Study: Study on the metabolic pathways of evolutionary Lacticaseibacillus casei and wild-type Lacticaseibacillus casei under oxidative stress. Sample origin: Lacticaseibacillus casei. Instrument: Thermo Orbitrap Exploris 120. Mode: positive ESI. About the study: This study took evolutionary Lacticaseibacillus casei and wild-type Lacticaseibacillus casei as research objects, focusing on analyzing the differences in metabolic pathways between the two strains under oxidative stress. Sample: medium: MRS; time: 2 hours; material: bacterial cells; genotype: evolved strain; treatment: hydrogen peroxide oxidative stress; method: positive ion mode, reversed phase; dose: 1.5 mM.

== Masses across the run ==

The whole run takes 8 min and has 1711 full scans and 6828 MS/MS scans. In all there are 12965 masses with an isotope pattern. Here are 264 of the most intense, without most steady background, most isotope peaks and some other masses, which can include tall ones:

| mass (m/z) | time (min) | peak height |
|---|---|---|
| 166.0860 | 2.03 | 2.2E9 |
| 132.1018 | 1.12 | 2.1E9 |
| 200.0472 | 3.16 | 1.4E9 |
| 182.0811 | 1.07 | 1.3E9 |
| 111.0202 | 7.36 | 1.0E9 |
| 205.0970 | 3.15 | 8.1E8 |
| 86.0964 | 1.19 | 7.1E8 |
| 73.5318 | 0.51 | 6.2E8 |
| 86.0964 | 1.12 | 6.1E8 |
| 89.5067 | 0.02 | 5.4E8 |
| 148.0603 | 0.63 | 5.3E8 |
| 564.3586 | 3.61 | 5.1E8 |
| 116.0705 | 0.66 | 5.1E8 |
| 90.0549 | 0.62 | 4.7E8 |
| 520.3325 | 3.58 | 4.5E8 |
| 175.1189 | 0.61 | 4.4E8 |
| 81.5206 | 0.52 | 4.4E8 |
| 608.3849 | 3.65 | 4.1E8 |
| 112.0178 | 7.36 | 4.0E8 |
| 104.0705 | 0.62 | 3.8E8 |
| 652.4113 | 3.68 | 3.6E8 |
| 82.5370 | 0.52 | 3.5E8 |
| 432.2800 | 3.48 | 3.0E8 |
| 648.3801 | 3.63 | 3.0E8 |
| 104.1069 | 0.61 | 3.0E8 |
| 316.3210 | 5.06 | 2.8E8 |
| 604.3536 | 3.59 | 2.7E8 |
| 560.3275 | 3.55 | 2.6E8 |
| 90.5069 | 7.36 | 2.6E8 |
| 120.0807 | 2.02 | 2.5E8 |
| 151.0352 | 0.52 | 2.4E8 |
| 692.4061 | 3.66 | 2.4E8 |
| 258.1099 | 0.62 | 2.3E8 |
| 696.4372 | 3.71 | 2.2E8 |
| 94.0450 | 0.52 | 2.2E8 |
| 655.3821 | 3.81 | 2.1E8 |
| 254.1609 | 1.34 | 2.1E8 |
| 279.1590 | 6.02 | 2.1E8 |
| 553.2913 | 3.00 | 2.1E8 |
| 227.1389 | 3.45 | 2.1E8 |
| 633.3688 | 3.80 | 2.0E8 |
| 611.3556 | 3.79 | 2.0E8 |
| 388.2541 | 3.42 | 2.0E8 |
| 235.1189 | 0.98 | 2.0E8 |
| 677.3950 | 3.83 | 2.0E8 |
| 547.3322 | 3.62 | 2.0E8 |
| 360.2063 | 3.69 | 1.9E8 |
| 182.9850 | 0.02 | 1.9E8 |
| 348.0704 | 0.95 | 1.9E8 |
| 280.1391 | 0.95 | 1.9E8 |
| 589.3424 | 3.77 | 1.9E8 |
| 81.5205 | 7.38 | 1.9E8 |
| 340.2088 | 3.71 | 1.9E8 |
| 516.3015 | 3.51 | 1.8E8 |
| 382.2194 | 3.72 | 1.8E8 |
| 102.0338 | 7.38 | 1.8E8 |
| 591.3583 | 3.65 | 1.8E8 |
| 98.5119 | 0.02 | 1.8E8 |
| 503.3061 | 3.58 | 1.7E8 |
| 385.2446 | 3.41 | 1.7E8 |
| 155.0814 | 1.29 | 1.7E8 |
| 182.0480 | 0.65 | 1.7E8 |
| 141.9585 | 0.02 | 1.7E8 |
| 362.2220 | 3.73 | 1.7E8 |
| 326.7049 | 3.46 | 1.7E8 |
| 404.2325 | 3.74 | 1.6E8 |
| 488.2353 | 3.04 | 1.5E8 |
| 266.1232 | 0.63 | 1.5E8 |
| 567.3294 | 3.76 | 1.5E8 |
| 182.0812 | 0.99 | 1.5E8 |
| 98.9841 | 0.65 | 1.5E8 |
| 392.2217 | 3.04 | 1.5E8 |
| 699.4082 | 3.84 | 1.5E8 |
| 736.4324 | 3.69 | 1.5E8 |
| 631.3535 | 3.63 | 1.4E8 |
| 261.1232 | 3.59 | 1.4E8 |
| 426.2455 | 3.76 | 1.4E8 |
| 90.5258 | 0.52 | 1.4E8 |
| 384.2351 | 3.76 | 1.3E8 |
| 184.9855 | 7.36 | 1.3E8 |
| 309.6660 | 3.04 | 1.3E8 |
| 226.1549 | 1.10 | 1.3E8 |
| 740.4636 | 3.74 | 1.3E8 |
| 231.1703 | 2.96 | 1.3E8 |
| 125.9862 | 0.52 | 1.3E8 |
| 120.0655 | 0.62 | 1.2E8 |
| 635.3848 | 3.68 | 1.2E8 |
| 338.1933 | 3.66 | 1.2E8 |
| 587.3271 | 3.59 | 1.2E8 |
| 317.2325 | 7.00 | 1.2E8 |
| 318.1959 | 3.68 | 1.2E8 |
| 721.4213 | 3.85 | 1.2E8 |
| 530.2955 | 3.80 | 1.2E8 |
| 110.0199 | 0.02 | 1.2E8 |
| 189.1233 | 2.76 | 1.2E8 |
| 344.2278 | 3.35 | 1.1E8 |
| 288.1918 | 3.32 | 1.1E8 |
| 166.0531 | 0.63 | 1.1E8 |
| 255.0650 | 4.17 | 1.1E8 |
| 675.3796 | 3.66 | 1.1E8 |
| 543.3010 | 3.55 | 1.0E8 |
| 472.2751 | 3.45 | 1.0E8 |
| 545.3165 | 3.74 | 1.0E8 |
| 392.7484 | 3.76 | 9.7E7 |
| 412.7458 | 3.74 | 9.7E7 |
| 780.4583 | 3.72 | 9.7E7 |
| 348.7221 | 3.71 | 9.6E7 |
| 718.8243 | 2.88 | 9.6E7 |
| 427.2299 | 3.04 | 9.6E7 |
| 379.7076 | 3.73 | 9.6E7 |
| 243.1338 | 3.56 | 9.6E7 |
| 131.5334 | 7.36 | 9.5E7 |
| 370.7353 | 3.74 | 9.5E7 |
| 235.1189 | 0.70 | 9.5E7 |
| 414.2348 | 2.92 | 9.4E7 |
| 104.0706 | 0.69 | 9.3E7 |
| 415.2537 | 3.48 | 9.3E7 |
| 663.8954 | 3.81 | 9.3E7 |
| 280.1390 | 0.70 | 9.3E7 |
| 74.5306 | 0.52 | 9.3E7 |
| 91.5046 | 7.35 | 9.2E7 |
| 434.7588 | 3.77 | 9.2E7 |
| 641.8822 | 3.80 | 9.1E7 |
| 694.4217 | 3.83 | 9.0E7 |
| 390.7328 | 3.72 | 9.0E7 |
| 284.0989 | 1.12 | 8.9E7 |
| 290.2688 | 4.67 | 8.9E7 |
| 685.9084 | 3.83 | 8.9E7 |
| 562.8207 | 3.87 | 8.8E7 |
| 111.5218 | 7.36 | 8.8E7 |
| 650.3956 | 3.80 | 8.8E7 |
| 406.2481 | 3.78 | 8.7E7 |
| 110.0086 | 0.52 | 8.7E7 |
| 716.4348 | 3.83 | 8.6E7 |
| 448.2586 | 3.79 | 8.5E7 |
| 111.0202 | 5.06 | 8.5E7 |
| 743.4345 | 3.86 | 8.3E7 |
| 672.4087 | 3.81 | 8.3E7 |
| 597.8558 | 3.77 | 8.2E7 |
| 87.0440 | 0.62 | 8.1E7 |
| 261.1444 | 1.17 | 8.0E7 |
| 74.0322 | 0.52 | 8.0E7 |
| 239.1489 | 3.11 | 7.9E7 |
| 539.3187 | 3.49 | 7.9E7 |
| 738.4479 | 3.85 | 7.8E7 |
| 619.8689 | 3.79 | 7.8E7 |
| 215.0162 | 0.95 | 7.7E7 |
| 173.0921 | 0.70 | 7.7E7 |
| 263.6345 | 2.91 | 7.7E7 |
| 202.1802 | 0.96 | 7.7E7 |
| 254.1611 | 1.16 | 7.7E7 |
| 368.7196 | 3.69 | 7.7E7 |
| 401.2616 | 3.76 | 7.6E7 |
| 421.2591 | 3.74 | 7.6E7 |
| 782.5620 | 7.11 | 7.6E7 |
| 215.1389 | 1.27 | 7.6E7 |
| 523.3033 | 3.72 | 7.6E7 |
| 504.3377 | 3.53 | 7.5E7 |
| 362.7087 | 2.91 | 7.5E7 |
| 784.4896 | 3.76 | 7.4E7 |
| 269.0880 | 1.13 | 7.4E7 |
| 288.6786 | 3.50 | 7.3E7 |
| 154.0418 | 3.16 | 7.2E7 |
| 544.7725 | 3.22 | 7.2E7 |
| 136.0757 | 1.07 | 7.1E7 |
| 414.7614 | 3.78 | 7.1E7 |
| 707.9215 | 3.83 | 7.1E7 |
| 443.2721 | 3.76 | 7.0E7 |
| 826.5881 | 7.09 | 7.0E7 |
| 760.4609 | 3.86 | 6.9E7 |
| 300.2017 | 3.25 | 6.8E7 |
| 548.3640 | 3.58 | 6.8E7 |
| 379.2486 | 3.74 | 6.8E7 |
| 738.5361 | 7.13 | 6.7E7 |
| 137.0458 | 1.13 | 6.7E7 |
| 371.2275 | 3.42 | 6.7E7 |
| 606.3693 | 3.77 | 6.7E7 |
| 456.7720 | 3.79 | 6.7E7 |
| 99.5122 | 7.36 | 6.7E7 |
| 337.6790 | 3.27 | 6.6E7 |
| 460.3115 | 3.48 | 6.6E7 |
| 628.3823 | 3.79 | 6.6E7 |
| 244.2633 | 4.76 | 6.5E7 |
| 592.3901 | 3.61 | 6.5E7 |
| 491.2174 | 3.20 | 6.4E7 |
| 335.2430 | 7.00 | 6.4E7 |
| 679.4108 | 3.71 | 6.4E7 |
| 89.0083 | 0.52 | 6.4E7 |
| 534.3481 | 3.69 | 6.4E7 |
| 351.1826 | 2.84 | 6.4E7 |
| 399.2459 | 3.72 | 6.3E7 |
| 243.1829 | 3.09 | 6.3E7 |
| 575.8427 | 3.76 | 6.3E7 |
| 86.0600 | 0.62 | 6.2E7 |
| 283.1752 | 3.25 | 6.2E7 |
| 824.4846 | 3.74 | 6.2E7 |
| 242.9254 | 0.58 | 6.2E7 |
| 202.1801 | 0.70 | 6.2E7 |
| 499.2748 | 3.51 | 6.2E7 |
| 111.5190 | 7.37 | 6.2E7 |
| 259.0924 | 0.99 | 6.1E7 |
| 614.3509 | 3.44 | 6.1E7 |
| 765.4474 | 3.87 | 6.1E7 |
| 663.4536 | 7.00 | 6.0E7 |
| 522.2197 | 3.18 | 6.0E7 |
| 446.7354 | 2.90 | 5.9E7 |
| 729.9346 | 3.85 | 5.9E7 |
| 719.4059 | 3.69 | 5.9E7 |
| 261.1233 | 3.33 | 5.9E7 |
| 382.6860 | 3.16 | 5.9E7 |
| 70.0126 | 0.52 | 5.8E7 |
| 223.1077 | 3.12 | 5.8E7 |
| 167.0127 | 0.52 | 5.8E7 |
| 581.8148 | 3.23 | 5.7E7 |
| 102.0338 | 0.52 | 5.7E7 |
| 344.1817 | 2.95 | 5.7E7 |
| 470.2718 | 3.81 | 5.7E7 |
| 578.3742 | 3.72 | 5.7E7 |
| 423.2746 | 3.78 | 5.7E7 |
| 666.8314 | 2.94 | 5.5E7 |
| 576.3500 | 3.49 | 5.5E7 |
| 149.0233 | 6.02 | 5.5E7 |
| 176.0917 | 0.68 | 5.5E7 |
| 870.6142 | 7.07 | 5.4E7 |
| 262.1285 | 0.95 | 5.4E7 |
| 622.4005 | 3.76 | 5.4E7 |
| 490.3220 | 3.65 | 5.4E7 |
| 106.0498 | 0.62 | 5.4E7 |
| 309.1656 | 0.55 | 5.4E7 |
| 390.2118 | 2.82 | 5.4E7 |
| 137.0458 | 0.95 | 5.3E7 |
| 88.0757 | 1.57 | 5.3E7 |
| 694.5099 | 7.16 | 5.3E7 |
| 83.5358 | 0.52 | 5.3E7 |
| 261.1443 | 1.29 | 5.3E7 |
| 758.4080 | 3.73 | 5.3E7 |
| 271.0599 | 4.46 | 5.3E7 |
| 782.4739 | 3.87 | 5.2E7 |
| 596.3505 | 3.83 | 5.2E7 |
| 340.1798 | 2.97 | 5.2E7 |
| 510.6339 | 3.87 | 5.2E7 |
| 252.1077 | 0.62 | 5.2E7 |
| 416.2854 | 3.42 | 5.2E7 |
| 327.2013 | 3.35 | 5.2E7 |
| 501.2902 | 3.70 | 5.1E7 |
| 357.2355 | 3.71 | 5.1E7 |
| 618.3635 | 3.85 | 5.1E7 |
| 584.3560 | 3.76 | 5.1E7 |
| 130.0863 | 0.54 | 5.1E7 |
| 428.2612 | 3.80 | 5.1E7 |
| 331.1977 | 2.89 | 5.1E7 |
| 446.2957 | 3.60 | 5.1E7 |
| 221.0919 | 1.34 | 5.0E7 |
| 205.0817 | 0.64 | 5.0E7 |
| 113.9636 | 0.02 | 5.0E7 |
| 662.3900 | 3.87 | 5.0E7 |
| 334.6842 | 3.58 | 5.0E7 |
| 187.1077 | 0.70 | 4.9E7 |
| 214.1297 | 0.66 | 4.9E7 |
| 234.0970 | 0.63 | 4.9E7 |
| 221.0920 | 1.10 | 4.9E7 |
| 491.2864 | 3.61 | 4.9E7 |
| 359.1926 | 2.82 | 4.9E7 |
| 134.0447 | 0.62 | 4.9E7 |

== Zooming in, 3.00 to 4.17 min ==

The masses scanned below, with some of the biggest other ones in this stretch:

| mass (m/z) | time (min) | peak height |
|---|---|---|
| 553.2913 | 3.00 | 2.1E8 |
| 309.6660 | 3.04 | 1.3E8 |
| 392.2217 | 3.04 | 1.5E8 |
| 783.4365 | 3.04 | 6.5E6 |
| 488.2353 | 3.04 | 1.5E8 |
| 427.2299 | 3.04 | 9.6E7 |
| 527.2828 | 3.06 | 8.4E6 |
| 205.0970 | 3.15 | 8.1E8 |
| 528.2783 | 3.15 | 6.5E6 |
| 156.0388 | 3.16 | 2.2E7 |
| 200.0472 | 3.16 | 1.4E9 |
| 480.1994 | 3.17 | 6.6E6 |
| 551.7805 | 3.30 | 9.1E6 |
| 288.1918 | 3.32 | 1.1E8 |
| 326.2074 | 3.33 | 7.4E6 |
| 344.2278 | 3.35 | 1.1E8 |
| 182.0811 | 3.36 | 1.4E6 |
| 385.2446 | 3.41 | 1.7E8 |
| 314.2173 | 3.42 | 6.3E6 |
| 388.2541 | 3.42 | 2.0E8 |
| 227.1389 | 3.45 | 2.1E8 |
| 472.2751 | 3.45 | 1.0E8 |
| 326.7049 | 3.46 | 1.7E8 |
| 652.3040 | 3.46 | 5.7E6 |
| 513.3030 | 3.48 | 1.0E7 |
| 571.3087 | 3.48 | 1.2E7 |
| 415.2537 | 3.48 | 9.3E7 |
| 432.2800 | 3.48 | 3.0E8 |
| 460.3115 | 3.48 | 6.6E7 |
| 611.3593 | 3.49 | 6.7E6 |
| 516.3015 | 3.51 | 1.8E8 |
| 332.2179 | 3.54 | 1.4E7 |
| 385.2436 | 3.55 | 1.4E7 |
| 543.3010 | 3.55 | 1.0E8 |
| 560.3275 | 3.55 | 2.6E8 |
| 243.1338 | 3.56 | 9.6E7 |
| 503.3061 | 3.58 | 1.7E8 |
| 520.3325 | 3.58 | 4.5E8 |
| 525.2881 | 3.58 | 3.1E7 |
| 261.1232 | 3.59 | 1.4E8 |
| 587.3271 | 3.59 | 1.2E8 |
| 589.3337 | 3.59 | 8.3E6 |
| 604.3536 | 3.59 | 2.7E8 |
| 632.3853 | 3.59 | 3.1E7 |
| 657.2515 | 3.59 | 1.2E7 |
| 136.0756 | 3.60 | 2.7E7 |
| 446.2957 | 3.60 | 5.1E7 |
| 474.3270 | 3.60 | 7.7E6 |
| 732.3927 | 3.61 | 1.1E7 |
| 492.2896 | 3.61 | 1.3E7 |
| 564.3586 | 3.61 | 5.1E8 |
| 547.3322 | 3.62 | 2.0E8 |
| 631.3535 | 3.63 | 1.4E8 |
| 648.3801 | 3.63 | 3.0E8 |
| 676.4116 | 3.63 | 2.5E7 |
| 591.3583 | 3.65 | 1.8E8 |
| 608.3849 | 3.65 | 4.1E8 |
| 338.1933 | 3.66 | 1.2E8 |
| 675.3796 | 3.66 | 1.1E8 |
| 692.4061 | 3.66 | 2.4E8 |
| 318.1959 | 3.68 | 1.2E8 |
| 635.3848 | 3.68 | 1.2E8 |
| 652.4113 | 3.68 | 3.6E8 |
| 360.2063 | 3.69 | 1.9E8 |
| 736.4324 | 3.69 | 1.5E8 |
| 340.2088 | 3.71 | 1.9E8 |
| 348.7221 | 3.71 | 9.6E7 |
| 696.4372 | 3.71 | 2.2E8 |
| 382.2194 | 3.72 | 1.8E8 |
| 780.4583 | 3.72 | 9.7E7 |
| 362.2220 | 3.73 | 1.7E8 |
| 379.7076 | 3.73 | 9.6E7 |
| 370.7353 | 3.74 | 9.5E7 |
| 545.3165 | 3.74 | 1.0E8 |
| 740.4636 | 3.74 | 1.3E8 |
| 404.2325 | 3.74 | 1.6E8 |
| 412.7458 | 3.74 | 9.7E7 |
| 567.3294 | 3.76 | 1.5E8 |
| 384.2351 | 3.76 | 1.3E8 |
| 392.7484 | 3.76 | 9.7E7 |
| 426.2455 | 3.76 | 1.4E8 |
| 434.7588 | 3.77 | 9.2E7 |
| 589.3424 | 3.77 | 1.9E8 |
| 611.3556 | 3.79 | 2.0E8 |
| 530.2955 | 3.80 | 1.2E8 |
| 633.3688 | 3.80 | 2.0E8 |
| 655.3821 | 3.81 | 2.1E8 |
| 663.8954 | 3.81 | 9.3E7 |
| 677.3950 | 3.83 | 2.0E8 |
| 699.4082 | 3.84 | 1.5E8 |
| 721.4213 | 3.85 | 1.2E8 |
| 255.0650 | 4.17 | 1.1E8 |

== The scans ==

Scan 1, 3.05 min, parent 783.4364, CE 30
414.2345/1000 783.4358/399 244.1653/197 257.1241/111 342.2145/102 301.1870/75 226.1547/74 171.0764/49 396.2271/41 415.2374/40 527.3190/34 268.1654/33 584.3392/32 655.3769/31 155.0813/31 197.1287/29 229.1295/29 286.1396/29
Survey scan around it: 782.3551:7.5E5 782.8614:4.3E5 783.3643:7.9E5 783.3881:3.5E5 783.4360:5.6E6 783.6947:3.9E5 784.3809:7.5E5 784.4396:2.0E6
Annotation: Tentative composition C34H59N10O11+. Estimated probability 0.50.
Fragment ions: m/z 171.0764 C7H11N2O3+; m/z 226.1547 C11H20N3O2+; m/z 244.1653 C11H22N3O3+; m/z 257.1241 C10H17N4O4+; m/z 301.1870 C13H25N4O4+; m/z 342.2145 C16H24N9+; m/z 414.2345 C18H32N5O6+; m/z 783.4358 precursor

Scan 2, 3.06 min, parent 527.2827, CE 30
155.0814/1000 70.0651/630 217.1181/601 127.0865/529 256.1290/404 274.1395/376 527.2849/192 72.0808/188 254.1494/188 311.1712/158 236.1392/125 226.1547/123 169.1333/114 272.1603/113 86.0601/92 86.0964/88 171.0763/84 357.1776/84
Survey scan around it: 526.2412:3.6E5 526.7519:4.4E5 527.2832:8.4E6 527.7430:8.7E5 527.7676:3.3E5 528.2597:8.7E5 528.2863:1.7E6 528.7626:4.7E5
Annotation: Tentative composition C23H39N6O8+. Estimated probability 0.56.
Fragment ions: m/z 70.0651 C4H8N+; m/z 72.0808 C4H10N+; m/z 86.0601 C4H8NO+; m/z 86.0964 C5H12N+; m/z 127.0865 C6H11N2O+; m/z 155.0814 C7H11N2O2+; m/z 169.1333 C9H17N2O+; m/z 171.0763 C7H11N2O3+; m/z 217.1181 C9H17N2O4+; m/z 226.1547 C11H20N3O2+; m/z 236.1392 C12H18N3O2+; m/z 254.1494 C12H20N3O3+; m/z 256.1290 C11H18N3O4+; m/z 272.1603 C12H22N3O4+; m/z 274.1395 C11H20N3O5+; m/z 311.1712 C14H23N4O4+; m/z 357.1776 C15H25N4O6+ (C8H14N2O2 lost); m/z 527.2849 precursor

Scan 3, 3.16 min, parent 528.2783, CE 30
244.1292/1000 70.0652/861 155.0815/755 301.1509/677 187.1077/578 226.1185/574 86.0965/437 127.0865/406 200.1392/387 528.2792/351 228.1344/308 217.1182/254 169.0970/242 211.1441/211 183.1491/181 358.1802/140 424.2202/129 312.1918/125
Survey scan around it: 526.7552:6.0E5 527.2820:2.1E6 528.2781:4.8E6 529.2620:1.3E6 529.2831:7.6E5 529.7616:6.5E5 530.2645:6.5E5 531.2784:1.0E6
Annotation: By mass alone: 169.0970 C8H13N2O2+, 155.0815 C7H11N2O2+, 127.0865 C6H11N2O+, 86.0965 C5H12N+, 70.0652 C4H8N+.

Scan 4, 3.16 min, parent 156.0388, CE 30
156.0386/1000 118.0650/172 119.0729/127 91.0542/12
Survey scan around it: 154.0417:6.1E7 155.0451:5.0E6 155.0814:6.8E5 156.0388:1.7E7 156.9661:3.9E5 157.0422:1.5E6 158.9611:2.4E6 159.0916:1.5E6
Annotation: Composition C8H9ClN+; not identified further. The selected precursor is its M+2 isotope peak. Estimated probability 0.97.

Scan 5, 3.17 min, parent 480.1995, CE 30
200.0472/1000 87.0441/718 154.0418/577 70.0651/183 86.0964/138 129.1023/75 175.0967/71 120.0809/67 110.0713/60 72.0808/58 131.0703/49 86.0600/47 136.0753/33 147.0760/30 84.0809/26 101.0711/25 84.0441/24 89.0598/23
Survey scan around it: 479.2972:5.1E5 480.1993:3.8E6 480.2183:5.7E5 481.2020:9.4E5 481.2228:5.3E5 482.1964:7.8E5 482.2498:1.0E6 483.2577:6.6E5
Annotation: By mass alone: 129.1023 C6H13N2O+, 120.0809 C8H10N+, 110.0713 C5H8N3+, 87.0441 C4H7O2+, 86.0964 C5H12N+, 72.0808 C4H10N+, 70.0651 C4H8N+.

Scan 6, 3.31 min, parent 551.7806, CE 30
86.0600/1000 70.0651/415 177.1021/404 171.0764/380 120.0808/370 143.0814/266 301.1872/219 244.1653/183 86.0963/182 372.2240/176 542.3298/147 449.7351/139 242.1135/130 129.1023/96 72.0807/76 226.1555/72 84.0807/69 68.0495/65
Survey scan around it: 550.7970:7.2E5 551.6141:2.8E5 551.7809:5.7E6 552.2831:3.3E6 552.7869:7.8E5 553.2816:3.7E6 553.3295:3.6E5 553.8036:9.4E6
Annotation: By mass alone: 171.0764 C7H11N2O3+, 143.0814 C6H11N2O2+, 129.1023 C6H13N2O+, 120.0808 C8H10N+, 86.0963 C5H12N+, 86.0600 C4H8NO+, 84.0807 C5H10N+, 72.0807 C4H10N+, 70.0651 C4H8N+, 68.0495 C4H6N+.

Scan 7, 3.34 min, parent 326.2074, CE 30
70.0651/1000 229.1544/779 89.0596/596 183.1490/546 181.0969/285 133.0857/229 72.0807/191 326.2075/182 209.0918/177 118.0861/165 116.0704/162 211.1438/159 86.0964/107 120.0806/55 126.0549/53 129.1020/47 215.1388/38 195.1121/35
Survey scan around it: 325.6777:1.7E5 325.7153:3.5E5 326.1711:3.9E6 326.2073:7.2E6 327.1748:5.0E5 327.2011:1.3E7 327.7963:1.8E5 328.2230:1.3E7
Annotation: Ion C16H28N3O4+, likely [M+H]+ of C16H27N3O4; structure open. Estimated probability 0.89.
Ranked candidates for C16H27N3O4 [M+H]+: Pro-Ile-Pro, CCC(C)C(NC(=O)C1CCCN1)C(=O)N1CCCC1C(=O)O 0.39; Pro-Leu-Pro, CC(C)CC(NC(=O)C1CCCN1)C(=O)N1CCCC1C(=O)O 0.07; Ile-Pro-Pro, CCC(C)C(N)C(=O)N1CCCC1C(=O)N1CCCC1C(=O)O 0.04; other 0.50
Fragment ions: m/z 70.0651 C4H8N+; m/z 72.0807 C4H10N+; m/z 86.0964 C5H12N+; m/z 116.0704 C5H10NO2+; m/z 118.0861 C5H12NO2+; m/z 120.0806 C8H10N+; m/z 126.0549 C6H8NO2+; m/z 129.1020 C6H13N2O+ (C10H15NO3 lost); m/z 181.0969 C9H13N2O2+ (C7H15NO2 lost); m/z 183.1490 C10H19N2O+ (C6H9NO3 lost); m/z 209.0918 C10H13N2O3+ (C6H15NO lost); m/z 211.1438 C11H19N2O2+ (C5H9NO2 lost); m/z 229.1544 C11H21N2O3+ (C5H7NO lost); m/z 326.2075 precursor

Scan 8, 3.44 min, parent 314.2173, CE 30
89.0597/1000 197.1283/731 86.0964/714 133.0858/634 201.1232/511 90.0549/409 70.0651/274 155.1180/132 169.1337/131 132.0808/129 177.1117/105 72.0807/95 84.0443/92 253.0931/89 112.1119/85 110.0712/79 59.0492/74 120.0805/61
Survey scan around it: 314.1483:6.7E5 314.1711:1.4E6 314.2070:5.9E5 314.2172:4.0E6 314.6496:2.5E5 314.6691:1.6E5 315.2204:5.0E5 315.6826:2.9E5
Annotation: Tentative composition C13H32NO7+. The call may need more than this one scan. Estimated probability 0.68.
Fragment ions: m/z 59.0492 C3H7O+; m/z 89.0597 C4H9O2+; m/z 133.0858 C6H13O3+

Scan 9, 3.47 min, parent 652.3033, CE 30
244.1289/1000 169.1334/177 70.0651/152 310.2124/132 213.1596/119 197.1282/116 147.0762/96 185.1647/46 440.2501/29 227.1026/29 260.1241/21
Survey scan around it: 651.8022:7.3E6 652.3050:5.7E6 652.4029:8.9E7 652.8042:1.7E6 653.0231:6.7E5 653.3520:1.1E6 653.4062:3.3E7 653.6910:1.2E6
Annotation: By mass alone: 169.1334 C9H17N2O+, 147.0762 C5H11N2O3+, 70.0651 C4H8N+. Ranked ion formulas (unconfirmed): C26H46N5O14+ 0.27. The spectrum may be mixed.

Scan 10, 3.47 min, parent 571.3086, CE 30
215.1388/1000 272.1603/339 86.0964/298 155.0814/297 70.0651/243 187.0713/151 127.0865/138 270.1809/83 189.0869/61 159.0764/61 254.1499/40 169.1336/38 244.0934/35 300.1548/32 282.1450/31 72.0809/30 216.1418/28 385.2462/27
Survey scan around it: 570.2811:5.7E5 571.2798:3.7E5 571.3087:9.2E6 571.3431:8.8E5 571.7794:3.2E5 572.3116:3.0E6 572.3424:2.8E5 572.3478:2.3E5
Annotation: Tentative composition C25H43N6O9+. Estimated probability 0.86.
Fragment ions: m/z 70.0651 C4H8N+; m/z 86.0964 C5H12N+; m/z 127.0865 C6H11N2O+; m/z 155.0814 C7H11N2O2+; m/z 159.0764 C6H11N2O3+; m/z 187.0713 C7H11N2O4+; m/z 189.0869 C7H13N2O4+; m/z 215.1388 C10H19N2O3+; m/z 254.1499 C12H20N3O3+; m/z 270.1809 C13H24N3O3+; m/z 272.1603 C12H22N3O4+

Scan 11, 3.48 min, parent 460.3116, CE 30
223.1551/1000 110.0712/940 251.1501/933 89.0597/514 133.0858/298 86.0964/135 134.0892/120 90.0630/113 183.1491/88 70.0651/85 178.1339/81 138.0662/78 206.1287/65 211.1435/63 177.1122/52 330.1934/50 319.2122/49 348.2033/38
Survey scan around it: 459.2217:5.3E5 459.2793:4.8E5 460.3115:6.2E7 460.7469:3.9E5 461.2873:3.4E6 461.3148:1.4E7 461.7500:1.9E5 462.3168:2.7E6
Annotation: Tentative composition C20H46NO10+. A better scan would help confirm this.

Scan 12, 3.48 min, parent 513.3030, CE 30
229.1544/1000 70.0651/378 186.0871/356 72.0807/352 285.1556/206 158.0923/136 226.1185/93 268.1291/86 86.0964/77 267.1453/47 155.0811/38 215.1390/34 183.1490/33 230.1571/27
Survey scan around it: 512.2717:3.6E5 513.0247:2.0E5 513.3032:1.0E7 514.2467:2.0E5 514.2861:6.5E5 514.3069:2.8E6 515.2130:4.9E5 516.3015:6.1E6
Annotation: Tentative composition C23H41N6O7+. Estimated probability 0.59.
Fragment ions: m/z 70.0651 C4H8N+; m/z 72.0807 C4H10N+; m/z 86.0964 C5H12N+; m/z 158.0923 C6H12N3O2+; m/z 186.0871 C7H12N3O3+; m/z 226.1185 C10H16N3O3+; m/z 229.1544 C11H21N2O3+; m/z 267.1453 C12H19N4O3+; m/z 268.1291 C12H18N3O4+; m/z 285.1556 C12H21N4O4+

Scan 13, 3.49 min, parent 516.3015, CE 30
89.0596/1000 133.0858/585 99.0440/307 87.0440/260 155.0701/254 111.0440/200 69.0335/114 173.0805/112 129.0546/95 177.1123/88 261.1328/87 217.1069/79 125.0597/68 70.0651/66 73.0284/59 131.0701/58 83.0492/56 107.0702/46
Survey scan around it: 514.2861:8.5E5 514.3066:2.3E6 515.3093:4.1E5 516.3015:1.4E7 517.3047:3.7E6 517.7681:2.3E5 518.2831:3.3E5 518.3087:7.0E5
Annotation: Tentative composition C22H46NO12+. Estimated probability 0.69.
Ranked candidates for C22H42O12 [M+NH4]+: OCCOCCOCCOCCOC1COC2C(OCCOCCOCCOCCO)COC12 0.28; O=C(CCCCC(=O)OCCOCCOCCOCCO)OCCOCCOCCOCCO 0.06; OCCOCCOCCOCCOCCOC1COC2C(OCCOCCOCCO)COC12 (in silico) 0.03; other 0.63
Fragment ions: m/z 69.0335 C4H5O+; m/z 73.0284 C3H5O2+; m/z 83.0492 C5H7O+; m/z 87.0440 C4H7O2+; m/z 89.0596 C4H9O2+; m/z 99.0440 C5H7O2+; m/z 107.0702 C4H11O3+; m/z 111.0440 C6H7O2+; m/z 125.0597 C7H9O2+; m/z 129.0546 C6H9O3+; m/z 131.0701 C6H11O3+; m/z 133.0858 C6H13O3+; m/z 155.0701 C8H11O3+; m/z 173.0805 C8H13O4+; m/z 177.1123 C8H17O4+; m/z 217.1069 C10H17O5+; m/z 261.1328 C12H21O6+

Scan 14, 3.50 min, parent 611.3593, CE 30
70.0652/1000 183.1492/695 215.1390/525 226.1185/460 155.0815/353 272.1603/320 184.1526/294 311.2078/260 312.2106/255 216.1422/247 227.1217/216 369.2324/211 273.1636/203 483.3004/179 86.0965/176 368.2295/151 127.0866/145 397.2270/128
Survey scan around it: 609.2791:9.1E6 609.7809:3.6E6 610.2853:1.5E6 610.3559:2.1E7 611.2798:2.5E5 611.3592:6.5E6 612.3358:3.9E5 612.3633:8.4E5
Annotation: Ion C28H48N7O8+, likely [M+H]+ of C28H47N7O8; structure open. The selected precursor is its M+1 isotope peak. Estimated probability 0.91.

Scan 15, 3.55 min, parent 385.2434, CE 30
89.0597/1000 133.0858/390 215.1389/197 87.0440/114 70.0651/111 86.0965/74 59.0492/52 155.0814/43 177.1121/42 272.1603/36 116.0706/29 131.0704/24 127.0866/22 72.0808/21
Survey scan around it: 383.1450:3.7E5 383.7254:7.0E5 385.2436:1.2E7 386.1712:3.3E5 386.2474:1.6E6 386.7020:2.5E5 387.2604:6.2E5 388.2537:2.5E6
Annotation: Ion C18H33N4O5+, likely [M+H]+ of C18H32N4O5; structure open. Estimated probability 0.86. Likely class: Polypeptides. A better scan would help confirm this.
Fragment ions: m/z 59.0492 C3H7O+; m/z 70.0651 C4H8N+; m/z 86.0965 C5H12N+; m/z 87.0440 C4H7O2+; m/z 155.0814 C7H11N2O2+; m/z 215.1389 C10H19N2O3+ (C8H14N2O2 lost)

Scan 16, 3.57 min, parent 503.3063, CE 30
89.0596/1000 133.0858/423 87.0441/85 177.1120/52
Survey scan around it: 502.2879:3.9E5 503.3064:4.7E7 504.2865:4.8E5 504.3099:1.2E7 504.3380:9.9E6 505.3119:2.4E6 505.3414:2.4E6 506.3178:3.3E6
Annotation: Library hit: undecaethylene glycol; C22H46O12; [M+H]+; OCCOCCOCCOCCOCCOCCOCCOCCOCCOCCOCCO. Belongs to Organic oxygen compounds > Organooxygen compounds.
Fragment ions: m/z 87.0441 C4H7O2+; m/z 89.0596 C4H9O2+ (piece *CCOCCO); m/z 133.0858 C6H13O3+ (piece *CCOCCOCCO); m/z 177.1120 C8H17O4+ (piece *CCOCCOCCOCCO)

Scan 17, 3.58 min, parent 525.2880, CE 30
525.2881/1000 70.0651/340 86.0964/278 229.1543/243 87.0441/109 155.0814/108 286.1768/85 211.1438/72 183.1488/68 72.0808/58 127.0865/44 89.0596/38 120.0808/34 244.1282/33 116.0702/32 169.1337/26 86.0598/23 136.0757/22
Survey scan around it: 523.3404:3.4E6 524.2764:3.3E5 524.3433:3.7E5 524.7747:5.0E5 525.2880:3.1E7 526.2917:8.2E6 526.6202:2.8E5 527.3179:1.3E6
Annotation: Appears at about the same time as scan 16, and together they fit one molecule, C22H46O12, as [M+H]+ there and [M+Na]+ here. Going by this scan only: By mass alone: 169.1337 C9H17N2O+, 155.0814 C7H11N2O2+, 136.0757 C8H10NO+, 127.0865 C6H11N2O+, 120.0808 C8H10N+, 116.0702 C5H10NO2+, 89.0596 C4H9O2+, 87.0441 C4H7O2+, 86.0964 C5H12N+, 86.0598 C4H8NO+, 72.0808 C4H10N+, 70.0651 C4H8N+.

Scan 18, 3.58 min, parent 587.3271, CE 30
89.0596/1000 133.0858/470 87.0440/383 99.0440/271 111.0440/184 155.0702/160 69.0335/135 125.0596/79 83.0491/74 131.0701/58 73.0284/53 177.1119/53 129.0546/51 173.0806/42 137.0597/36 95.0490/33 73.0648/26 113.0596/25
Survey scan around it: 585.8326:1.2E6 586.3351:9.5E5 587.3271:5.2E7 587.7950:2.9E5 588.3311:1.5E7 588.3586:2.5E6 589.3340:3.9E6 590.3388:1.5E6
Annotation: Ion C26H51O14+, likely [M+H]+ of C26H50O14; structure open. Estimated probability 0.90.
Ranked candidates for C26H50O14 [M+H]+: OCCOCCOCCOCCOCCOC1COC2C(OCCOCCOCCOCCOCCO)COC12 (in silico) 0.09; O=C(CCCCC(=O)OCCOCCOCCOCCOCCO)OCCOCCOCCOCCOCCO (in silico) 0.04; other 0.87
Fragment ions: m/z 69.0335 C4H5O+; m/z 73.0284 C3H5O2+; m/z 83.0491 C5H7O+; m/z 87.0440 C4H7O2+; m/z 89.0596 C4H9O2+; m/z 99.0440 C5H7O2+; m/z 111.0440 C6H7O2+; m/z 125.0596 C7H9O2+; m/z 129.0546 C6H9O3+; m/z 131.0701 C6H11O3+; m/z 133.0858 C6H13O3+; m/z 155.0702 C8H11O3+; m/z 173.0806 C8H13O4+; m/z 177.1119 C8H17O4+

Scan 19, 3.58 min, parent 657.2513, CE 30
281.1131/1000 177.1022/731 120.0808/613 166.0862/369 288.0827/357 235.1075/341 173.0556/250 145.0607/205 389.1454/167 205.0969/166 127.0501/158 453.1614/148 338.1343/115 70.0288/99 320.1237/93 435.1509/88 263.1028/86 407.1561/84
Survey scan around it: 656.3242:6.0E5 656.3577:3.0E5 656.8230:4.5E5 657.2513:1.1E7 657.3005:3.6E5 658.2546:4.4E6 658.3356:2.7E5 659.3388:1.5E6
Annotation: Ion C30H37N6O11+, likely [M+H]+ of C30H36N6O11; structure open. Estimated probability 0.96. Likely class: Polypeptides.
Ranked candidates for C30H36N6O11 [M+H]+: NCC(=O)NC(Cc1ccccc1)C(=O)NC(CC(=O)O)C(=O)NCC(=O)NC(CC(=O)O)C(=O)NC(Cc1ccccc1)C(=O)O (in silico) 0.20; NC(Cc1ccccc1)C(=O)NCC(=O)NC(CC(=O)O)C(=O)NCC(=O)NC(CC(=O)O)C(=O)NC(Cc1ccccc1)C(=O)O (in silico) 0.03; other 0.77
Fragment ions: m/z 70.0288 C3H4NO+; m/z 120.0808 C8H10N+; m/z 127.0501 C5H7N2O2+; m/z 145.0607 C5H9N2O3+; m/z 166.0862 C9H12NO2+; m/z 173.0556 C6H9N2O4+; m/z 177.1022 C10H13N2O+; m/z 205.0969 C11H13N2O2+; m/z 235.1075 C12H15N2O3+; m/z 263.1028 C13H15N2O4+; m/z 281.1131 C13H17N2O5+; m/z 288.0827 C10H14N3O7+; m/z 320.1237 C15H18N3O5+; m/z 338.1343 C15H20N3O6+; m/z 389.1454 C18H21N4O6+; m/z 407.1561 C18H23N4O7+; m/z 435.1509 C19H23N4O8+; m/z 453.1614 C19H25N4O9+

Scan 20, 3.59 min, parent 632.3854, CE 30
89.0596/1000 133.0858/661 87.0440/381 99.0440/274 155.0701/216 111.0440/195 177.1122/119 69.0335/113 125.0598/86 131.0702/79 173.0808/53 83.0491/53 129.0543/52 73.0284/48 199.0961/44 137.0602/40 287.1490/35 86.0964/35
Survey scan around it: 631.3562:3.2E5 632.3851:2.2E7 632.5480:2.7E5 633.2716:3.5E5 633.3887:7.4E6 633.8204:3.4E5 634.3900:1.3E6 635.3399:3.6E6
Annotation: Tentative composition C28H58NO14+. Estimated probability 0.59.
Fragment ions: m/z 69.0335 C4H5O+; m/z 73.0284 C3H5O2+; m/z 83.0491 C5H7O+; m/z 87.0440 C4H7O2+; m/z 89.0596 C4H9O2+; m/z 99.0440 C5H7O2+; m/z 111.0440 C6H7O2+; m/z 125.0598 C7H9O2+; m/z 129.0543 C6H9O3+; m/z 131.0702 C6H11O3+; m/z 133.0858 C6H13O3+; m/z 137.0602 C8H9O2+; m/z 155.0701 C8H11O3+; m/z 173.0808 C8H13O4+; m/z 177.1122 C8H17O4+; m/z 199.0961 C10H15O4+

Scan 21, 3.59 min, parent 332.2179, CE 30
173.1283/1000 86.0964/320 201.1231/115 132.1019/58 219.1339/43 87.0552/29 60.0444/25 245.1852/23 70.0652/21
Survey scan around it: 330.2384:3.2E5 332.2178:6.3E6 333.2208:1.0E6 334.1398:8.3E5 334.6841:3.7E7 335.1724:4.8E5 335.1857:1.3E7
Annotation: Ion C15H30N3O5+, likely [M+H]+ of C15H29N3O5; structure open. Estimated probability 1.00. Likely class: Carboxylic acids and derivatives.
Ranked candidates for C15H29N3O5 [M+H]+: Ser-Ile-Ile, CCC(C)C(NC(=O)C(NC(=O)C(N)CO)C(C)CC)C(=O)O 0.16; Ser-Ile-Leu, CCC(C)C(NC(=O)C(N)CO)C(=O)NC(CC(C)C)C(=O)O 0.10; Ser-Leu-Leu, CC(C)CC(NC(=O)C(CC(C)C)NC(=O)C(N)CO)C(=O)O 0.04; Ser-Leu-Ile, CCC(C)C(NC(=O)C(CC(C)C)NC(=O)C(N)CO)C(=O)O 0.04; other 0.66
Fragment ions: m/z 86.0964 C5H12N+; m/z 132.1019 C6H14NO2+; m/z 173.1283 C8H17N2O2+ (C7H13NO3 lost); m/z 201.1231 C9H17N2O3+ (C6H13NO2 lost); m/z 219.1339 C9H19N2O4+ (C6H11NO lost)

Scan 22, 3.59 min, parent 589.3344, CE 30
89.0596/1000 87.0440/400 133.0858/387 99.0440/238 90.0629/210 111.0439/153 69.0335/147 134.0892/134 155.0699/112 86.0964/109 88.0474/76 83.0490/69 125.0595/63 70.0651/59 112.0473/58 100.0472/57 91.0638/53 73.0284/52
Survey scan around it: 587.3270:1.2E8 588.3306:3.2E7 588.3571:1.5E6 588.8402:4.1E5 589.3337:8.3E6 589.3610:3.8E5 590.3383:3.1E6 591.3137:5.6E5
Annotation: By mass alone: 155.0699 C8H11O3+, 133.0858 C6H13O3+, 125.0595 C7H9O2+, 111.0439 C6H7O2+, 99.0440 C5H7O2+, 89.0596 C4H9O2+, 87.0440 C4H7O2+, 86.0964 C5H12N+, 83.0490 C5H7O+, 73.0284 C3H5O2+, 70.0651 C4H8N+, 69.0335 C4H5O+.

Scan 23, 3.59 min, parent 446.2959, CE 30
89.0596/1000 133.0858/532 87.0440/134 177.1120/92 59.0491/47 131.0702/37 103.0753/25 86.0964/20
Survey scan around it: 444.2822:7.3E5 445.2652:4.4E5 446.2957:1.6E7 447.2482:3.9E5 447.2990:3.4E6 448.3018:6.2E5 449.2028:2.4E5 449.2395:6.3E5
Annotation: Ion C19H44NO10+, likely [M+NH4]+ of C19H40O10; structure open. Estimated probability 0.99. Likely class: Organooxygen compounds.
Fragment ions: m/z 59.0491 C3H7O+; m/z 87.0440 C4H7O2+; m/z 89.0596 C4H9O2+; m/z 133.0858 C6H13O3+; m/z 177.1120 C8H17O4+

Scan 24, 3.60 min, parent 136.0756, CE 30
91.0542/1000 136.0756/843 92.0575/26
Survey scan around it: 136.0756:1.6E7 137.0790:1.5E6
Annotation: Composition C8H10NO+; not identified further. Estimated probability 1.00.
Fragment ions: m/z 91.0542 C7H7+ (CH3NO lost); m/z 136.0756 precursor

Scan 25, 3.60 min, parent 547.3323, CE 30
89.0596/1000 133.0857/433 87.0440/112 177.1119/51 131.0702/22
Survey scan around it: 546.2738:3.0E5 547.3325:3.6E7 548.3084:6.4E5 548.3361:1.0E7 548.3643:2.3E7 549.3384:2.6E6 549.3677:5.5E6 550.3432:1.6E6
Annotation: [M+H]+ of C24H50O13, probably dodecaethylene glycol, OCCOCCOCCOCCOCCOCCOCCOCCOCCOCCOCCOCCO. Estimated probability 0.84.
Ranked candidates for C24H50O13 [M+H]+: dodecaethylene glycol, OCCOCCOCCOCCOCCOCCOCCOCCOCCOCCOCCOCCO 0.84; other 0.16
Fragment ions: m/z 87.0440 C4H7O2+; m/z 89.0596 C4H9O2+ (piece *CCOCCO); m/z 133.0857 C6H13O3+ (piece *CCOCCOCCO); m/z 177.1119 C8H17O4+ (piece *CCOCCOCCOCCO)

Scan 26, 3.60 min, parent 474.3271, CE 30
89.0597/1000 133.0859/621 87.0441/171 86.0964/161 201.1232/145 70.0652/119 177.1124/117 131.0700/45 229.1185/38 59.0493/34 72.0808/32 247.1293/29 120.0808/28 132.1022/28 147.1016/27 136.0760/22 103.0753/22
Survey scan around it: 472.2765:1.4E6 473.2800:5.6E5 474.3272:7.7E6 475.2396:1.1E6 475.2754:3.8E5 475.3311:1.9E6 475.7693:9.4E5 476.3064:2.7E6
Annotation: Ion C21H48NO10+, likely [M+NH4]+ of C21H44O10; structure open. Estimated probability 0.91. Likely class: Organooxygen compounds.
Ranked candidates for C21H44O10 [M+NH4]+: CCCOCCOCCOCCOCCOCCOCCOCCOCCOCCO 0.10; CC(O)COC(C)COC(C)COCCOCCOCCOCCOCCOCCO (in silico) 0.08; CC(CO)OCC(C)OCC(C)OCCOCCOCCOCCOCCOCCO (in silico) 0.07; CC(C)OCCOCCOCCOCCOCCOCCOCCOCCOCCO 0.03; other 0.72
Fragment ions: m/z 87.0441 C4H7O2+; m/z 89.0597 C4H9O2+; m/z 131.0700 C6H11O3+; m/z 133.0859 C6H13O3+; m/z 177.1124 C8H17O4+

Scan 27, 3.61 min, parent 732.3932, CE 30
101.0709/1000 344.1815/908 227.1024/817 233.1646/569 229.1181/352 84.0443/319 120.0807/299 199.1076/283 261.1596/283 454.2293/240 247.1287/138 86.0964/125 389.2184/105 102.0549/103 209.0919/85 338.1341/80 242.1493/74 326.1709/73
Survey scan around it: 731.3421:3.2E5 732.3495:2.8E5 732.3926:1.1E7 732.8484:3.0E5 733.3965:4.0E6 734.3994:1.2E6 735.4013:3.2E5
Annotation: Ion C35H54N7O10+, likely [M+H]+ of C35H53N7O10; structure open. Estimated probability 0.92. Likely class: Carboxylic acids and derivatives.
Ranked candidates for C35H53N7O10 [M+H]+: CC(C)CC(NC(=O)C(N)Cc1ccccc1)C(=O)NC(CCC(N)=O)C(=O)N1CCCC1C(=O)NC(CCC(=O)O)C(=O)NC(C(=O)O)C(C)C (in silico) 0.19; other 0.81
Fragment ions: m/z 84.0443 C4H6NO+; m/z 86.0964 C5H12N+; m/z 101.0709 C4H9N2O+; m/z 102.0549 C4H8NO2+; m/z 120.0807 C8H10N+; m/z 199.1076 C9H15N2O3+; m/z 209.0919 C10H13N2O3+; m/z 227.1024 C10H15N2O4+; m/z 229.1181 C10H17N2O4+; m/z 233.1646 C14H21N2O+; m/z 242.1493 C11H20N3O3+; m/z 247.1287 C10H19N2O5+; m/z 261.1596 C15H21N2O2+; m/z 326.1709 C15H24N3O5+; m/z 338.1341 C15H20N3O6+; m/z 344.1815 C15H26N3O6+; m/z 389.2184 C20H29N4O4+; m/z 454.2293 C20H32N5O7+

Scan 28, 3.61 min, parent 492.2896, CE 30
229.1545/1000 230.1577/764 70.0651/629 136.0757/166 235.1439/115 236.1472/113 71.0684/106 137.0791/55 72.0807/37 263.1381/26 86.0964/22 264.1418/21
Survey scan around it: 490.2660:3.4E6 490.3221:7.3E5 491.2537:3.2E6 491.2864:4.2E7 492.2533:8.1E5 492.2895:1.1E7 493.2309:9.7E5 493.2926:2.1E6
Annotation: Tentative composition C25H39N4O6+. The selected precursor is its M+1 isotope peak. Estimated probability 0.87.

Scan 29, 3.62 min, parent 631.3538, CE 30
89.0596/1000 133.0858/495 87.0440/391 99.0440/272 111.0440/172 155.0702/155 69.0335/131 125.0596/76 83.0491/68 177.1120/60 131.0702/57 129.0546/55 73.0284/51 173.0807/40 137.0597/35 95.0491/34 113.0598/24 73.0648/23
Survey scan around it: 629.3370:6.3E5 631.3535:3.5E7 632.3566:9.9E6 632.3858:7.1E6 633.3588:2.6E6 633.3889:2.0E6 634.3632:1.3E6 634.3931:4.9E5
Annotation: Ion C28H55O15+, likely [M+H]+ of C28H54O15; structure open. Estimated probability 0.86.
Ranked candidates for C28H54O15 [M+H]+: OCCOCCOCCOCCOCCOCCOC1COC2C(OCCOCCOCCOCCOCCO)COC12 (in silico) 0.17; other 0.83
Fragment ions: m/z 69.0335 C4H5O+; m/z 73.0284 C3H5O2+; m/z 83.0491 C5H7O+; m/z 87.0440 C4H7O2+; m/z 89.0596 C4H9O2+; m/z 99.0440 C5H7O2+; m/z 111.0440 C6H7O2+; m/z 125.0596 C7H9O2+; m/z 129.0546 C6H9O3+; m/z 131.0702 C6H11O3+; m/z 133.0858 C6H13O3+; m/z 155.0702 C8H11O3+; m/z 177.1120 C8H17O4+

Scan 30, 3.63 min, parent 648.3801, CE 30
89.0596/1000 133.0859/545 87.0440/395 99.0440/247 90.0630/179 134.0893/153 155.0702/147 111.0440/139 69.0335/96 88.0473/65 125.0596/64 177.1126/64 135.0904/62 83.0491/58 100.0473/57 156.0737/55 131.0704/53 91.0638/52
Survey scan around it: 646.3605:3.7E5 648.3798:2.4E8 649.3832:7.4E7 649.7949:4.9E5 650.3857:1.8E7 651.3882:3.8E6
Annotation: Comes out with scan 29, and the two masses fit one molecule, C28H54O15, as [M+H]+ there and [M+NH4]+ here. The ion is then C28H58NO15+.
Ranked candidates for C28H54O15 [M+NH4]+: OCCOCCOCCOCCOCCOCCOC1COC2C(OCCOCCOCCOCCOCCO)COC12 (in silico) 0.14; other 0.86
Fragment ions: m/z 69.0335 C4H5O+; m/z 83.0491 C5H7O+; m/z 87.0440 C4H7O2+; m/z 89.0596 C4H9O2+; m/z 99.0440 C5H7O2+; m/z 111.0440 C6H7O2+; m/z 125.0596 C7H9O2+; m/z 131.0704 C6H11O3+; m/z 133.0859 C6H13O3+; m/z 155.0702 C8H11O3+; m/z 177.1126 C8H17O4+

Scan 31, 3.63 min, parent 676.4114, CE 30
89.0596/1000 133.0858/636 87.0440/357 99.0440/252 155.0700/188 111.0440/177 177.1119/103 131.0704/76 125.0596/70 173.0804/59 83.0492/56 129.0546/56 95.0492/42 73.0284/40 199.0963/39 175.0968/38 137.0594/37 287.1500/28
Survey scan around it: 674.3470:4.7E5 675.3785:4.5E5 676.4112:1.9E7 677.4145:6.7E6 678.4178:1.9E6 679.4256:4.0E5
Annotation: Tentative composition C30H62NO15+. Estimated probability 0.59.
Ranked candidates for C30H58O15 [M+NH4]+: CCOCCOCCOCCOCCOCCOC1COC2C(OCCOCCOCCOCCOCCOCCO)COC12 (in silico) 0.12; other 0.88
Fragment ions: m/z 73.0284 C3H5O2+; m/z 83.0492 C5H7O+; m/z 87.0440 C4H7O2+; m/z 89.0596 C4H9O2+; m/z 95.0492 C6H7O+; m/z 99.0440 C5H7O2+; m/z 111.0440 C6H7O2+; m/z 125.0596 C7H9O2+; m/z 129.0546 C6H9O3+; m/z 131.0704 C6H11O3+; m/z 133.0858 C6H13O3+; m/z 155.0700 C8H11O3+; m/z 173.0804 C8H13O4+; m/z 177.1119 C8H17O4+

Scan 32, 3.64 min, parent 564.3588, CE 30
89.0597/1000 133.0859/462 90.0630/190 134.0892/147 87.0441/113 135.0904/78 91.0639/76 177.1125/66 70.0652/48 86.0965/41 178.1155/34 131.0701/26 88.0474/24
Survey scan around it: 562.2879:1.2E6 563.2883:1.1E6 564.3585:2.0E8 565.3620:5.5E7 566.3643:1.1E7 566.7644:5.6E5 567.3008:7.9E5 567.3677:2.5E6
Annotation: Elutes with scan 25, and together they fit one molecule, C24H50O13, as [M+H]+ there and [M+NH4]+ here. [M+NH4]+ of C24H50O13. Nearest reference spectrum dodecaethylene glycol, C(COCCOCCOCCO)OCCOCCOCCOCCOCCOCCOCCOCCO; the fit is partial, so an isomer is as likely. Class: Organooxygen compounds.
Fragment ions: m/z 87.0441 C4H7O2+; m/z 89.0597 C4H9O2+; m/z 131.0701 C6H11O3+; m/z 133.0859 C6H13O3+; m/z 177.1125 C8H17O4+

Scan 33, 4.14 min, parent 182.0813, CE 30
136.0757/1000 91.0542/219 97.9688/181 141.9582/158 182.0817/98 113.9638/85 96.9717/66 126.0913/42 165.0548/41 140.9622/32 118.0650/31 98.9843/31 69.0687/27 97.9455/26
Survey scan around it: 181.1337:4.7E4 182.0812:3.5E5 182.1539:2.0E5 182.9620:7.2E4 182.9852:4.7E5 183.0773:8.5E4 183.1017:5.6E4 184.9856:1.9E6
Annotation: Ion C9H12NO3+, likely [M+H]+ of C9H11NO3; structure open. Estimated probability 0.82.
Fragment ions: m/z 91.0542 C7H7+ (C2H5NO3 lost); m/z 126.0913 C7H12NO+ (C2O2 lost); m/z 136.0757 C8H10NO+ (CH2O2 lost); m/z 165.0548 C9H9O3+ (NH3 lost); m/z 182.0817 precursor

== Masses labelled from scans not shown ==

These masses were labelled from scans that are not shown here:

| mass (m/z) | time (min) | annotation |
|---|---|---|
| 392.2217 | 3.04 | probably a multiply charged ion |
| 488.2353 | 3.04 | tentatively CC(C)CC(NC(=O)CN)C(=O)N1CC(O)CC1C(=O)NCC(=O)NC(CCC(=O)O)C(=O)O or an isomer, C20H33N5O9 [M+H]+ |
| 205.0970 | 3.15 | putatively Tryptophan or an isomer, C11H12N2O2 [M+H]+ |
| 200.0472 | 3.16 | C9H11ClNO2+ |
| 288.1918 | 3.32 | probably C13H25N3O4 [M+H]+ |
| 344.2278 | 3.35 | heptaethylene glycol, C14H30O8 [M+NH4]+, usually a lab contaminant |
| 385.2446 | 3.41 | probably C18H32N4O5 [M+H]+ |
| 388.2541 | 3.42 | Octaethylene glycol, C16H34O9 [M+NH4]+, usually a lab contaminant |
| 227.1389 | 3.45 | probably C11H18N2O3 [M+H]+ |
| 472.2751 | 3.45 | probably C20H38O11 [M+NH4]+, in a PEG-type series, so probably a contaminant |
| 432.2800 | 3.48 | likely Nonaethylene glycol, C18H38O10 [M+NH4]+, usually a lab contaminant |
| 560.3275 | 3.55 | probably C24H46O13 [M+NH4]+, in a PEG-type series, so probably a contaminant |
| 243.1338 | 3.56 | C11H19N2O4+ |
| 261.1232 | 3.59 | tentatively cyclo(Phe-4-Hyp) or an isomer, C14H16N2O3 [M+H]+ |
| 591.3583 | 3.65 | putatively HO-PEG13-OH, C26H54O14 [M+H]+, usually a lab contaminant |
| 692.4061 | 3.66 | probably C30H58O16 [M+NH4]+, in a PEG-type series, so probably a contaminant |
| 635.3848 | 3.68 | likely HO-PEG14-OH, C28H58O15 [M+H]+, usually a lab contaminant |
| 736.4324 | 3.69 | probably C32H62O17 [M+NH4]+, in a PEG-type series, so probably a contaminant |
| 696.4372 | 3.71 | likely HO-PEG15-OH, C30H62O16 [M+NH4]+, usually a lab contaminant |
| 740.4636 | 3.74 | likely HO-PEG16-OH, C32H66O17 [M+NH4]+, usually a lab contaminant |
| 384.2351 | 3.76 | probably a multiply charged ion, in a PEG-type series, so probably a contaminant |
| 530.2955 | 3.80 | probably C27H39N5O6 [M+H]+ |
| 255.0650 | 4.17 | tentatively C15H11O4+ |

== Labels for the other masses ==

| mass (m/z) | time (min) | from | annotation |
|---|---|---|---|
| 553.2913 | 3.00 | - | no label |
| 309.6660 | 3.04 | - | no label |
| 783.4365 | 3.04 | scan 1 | tentatively C34H59N10O11+ |
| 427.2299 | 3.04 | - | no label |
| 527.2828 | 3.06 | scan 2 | tentatively C23H39N6O8+ |
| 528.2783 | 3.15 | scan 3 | no label |
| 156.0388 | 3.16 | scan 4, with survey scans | probably an isotope peak of 154.0418 |
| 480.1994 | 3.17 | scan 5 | no label |
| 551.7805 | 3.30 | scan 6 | no label |
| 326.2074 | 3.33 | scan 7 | probably C16H27N3O4 [M+H]+ |
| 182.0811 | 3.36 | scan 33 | probably C9H11NO3 [M+H]+ |
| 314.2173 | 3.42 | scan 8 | tentatively C13H32NO7+ |
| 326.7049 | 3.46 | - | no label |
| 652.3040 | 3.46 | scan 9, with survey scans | probably an isotope peak of 651.8019 |
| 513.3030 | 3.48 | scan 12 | tentatively C23H41N6O7+ |
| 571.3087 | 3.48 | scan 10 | tentatively C25H43N6O9+ |
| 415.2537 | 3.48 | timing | probably [M+H]+ of the molecule that gives 432.2800 (likely Nonaethylene glycol), usually a lab contaminant |
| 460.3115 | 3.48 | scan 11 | tentatively C20H46NO10+, in a PEG-type series, so probably a contaminant |
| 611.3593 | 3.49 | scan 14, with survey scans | probably an isotope peak of 610.3560 |
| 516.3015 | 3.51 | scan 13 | tentatively C22H46NO12+, in a PEG-type series, so probably a contaminant |
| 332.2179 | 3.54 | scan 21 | probably C15H29N3O5 [M+H]+ |
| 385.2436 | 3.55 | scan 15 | probably C18H32N4O5 [M+H]+ |
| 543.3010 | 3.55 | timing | probably [M+H]+ of the molecule that gives 560.3275 (C24H46O13), in a PEG-type series, so probably a contaminant |
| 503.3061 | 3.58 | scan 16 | putatively undecaethylene glycol, C22H46O12 [M+H]+, usually a lab contaminant |
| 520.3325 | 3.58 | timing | probably [M+NH4]+ of the molecule that gives 503.3061 (putatively undecaethylene glycol), usually a lab contaminant |
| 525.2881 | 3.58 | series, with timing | probably [M+Na]+ of the molecule that gives 503.3061 (putatively undecaethylene glycol), usually a lab contaminant |
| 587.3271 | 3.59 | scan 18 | probably C26H50O14 [M+H]+, in a PEG-type series, so probably a contaminant |
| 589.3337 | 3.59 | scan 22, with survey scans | probably an isotope peak of 587.3271 |
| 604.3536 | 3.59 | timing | probably [M+NH4]+ of the molecule that gives 587.3271 (C26H50O14), in a PEG-type series, so probably a contaminant |
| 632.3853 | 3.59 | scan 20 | tentatively C28H58NO14+, in a PEG-type series, so probably a contaminant |
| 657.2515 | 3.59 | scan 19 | probably C30H36N6O11 [M+H]+ |
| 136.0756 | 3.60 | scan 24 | C8H10NO+ |
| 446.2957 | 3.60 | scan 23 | probably C19H40O10 [M+NH4]+, in a PEG-type series, so probably a contaminant |
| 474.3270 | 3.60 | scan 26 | probably C21H44O10 [M+NH4]+ |
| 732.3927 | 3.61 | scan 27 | probably C35H53N7O10 [M+H]+ |
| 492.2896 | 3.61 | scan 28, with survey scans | probably an isotope peak of 491.2864 |
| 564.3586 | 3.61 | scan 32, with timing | probably [M+NH4]+ of the molecule that gives 547.3322 (likely dodecaethylene glycol), usually a lab contaminant |
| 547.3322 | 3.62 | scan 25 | likely dodecaethylene glycol, C24H50O13 [M+H]+, usually a lab contaminant |
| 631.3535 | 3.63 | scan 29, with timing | probably [M+H]+ of the molecule that gives 648.3801 (C28H54O15), in a PEG-type series, so probably a contaminant |
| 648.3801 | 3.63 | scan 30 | probably C28H54O15 [M+NH4]+, in a PEG-type series, so probably a contaminant |
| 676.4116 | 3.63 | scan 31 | tentatively C30H62NO15+, in a PEG-type series, so probably a contaminant |
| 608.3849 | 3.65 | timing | probably [M+NH4]+ of the molecule that gives 591.3583 (putatively HO-PEG13-OH), usually a lab contaminant |
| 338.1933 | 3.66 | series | likely an ethoxylated polymer, in a series with steps of C2H4O |
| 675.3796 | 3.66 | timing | probably [M+H]+ of the molecule that gives 692.4061 (C30H58O16), in a PEG-type series, so probably a contaminant |
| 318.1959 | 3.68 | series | likely an ethoxylated polymer, in a series with steps of C2H4O |
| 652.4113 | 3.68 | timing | probably [M+NH4]+ of the molecule that gives 635.3848 (likely HO-PEG14-OH), usually a lab contaminant |
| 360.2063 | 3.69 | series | likely an ethoxylated polymer, in a series with steps of C2H4O |
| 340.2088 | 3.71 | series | likely an ethoxylated polymer, in a series with steps of C2H4O |
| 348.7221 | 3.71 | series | likely an ethoxylated polymer, in a series with steps of C2H4O |
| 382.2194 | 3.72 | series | likely an ethoxylated polymer, in a series with steps of C2H4O |
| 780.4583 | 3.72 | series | likely an ethoxylated polymer, in a series with steps of C2H4O |
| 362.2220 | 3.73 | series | likely an ethoxylated polymer, in a series with steps of C2H4O |
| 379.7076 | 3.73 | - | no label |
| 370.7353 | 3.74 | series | likely an ethoxylated polymer, in a series with steps of C2H4O |
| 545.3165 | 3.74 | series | likely an ethoxylated polymer, in a series with steps of C2H4O |
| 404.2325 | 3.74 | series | likely an ethoxylated polymer, in a series with steps of C2H4O |
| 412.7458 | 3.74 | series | likely an ethoxylated polymer, in a series with steps of C2H4O |
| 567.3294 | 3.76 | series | likely an ethoxylated polymer, in a series with steps of C2H4O |
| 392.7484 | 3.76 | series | likely an ethoxylated polymer, in a series with steps of C2H4O |
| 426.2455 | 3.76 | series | likely an ethoxylated polymer, in a series with steps of C2H4O |
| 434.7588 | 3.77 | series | likely an ethoxylated polymer, in a series with steps of C2H4O |
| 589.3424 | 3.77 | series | likely an ethoxylated polymer, in a series with steps of C2H4O |
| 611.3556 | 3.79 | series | likely an ethoxylated polymer, in a series with steps of C2H4O |
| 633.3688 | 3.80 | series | likely an ethoxylated polymer, in a series with steps of C2H4O |
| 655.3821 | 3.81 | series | likely an ethoxylated polymer, in a series with steps of C2H4O |
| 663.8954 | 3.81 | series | likely an ethoxylated polymer, in a series with steps of C2H4O |
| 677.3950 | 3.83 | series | likely an ethoxylated polymer, in a series with steps of C2H4O |
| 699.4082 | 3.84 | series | likely an ethoxylated polymer, in a series with steps of C2H4O |
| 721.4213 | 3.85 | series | likely an ethoxylated polymer, in a series with steps of C2H4O |

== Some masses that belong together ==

- At 3.48 min, 2 masses probably come from one molecule, likely Nonaethylene glycol (C18H38O10), usually a lab contaminant: 432.2800 [M+NH4]+ and 415.2537 [M+H]+.
- At 3.55 min, 2 masses probably come from one molecule, C24H46O13, in a PEG-type series, so probably a contaminant: 560.3275 [M+NH4]+ and 543.3010 [M+H]+.
- At 3.58 min, 3 masses probably come from one molecule, putatively undecaethylene glycol (C22H46O12), usually a lab contaminant: 503.3061 [M+H]+, 525.2881 [M+Na]+ and 520.3325 [M+NH4]+.
- At 3.59 min, 2 masses probably come from one molecule, C26H50O14, in a PEG-type series, so probably a contaminant: 587.3271 [M+H]+ and 604.3536 [M+NH4]+.
- At 3.62 min, 2 masses probably come from one molecule, likely dodecaethylene glycol (C24H50O13), usually a lab contaminant: 547.3322 [M+H]+ and 564.3586 [M+NH4]+.
- At 3.63 min, 2 masses probably come from one molecule, C28H54O15, in a PEG-type series, so probably a contaminant: 648.3801 [M+NH4]+ and 631.3535 [M+H]+.
- At 3.65 min, 2 masses probably come from one molecule, putatively HO-PEG13-OH (C26H54O14), usually a lab contaminant: 591.3583 [M+H]+ and 608.3849 [M+NH4]+.
- At 3.66 min, 2 masses probably come from one molecule, C30H58O16, in a PEG-type series, so probably a contaminant: 692.4061 [M+NH4]+ and 675.3796 [M+H]+.
- At 3.68 min, 2 masses probably come from one molecule, likely HO-PEG14-OH (C28H58O15), usually a lab contaminant: 635.3848 [M+H]+ and 652.4113 [M+NH4]+.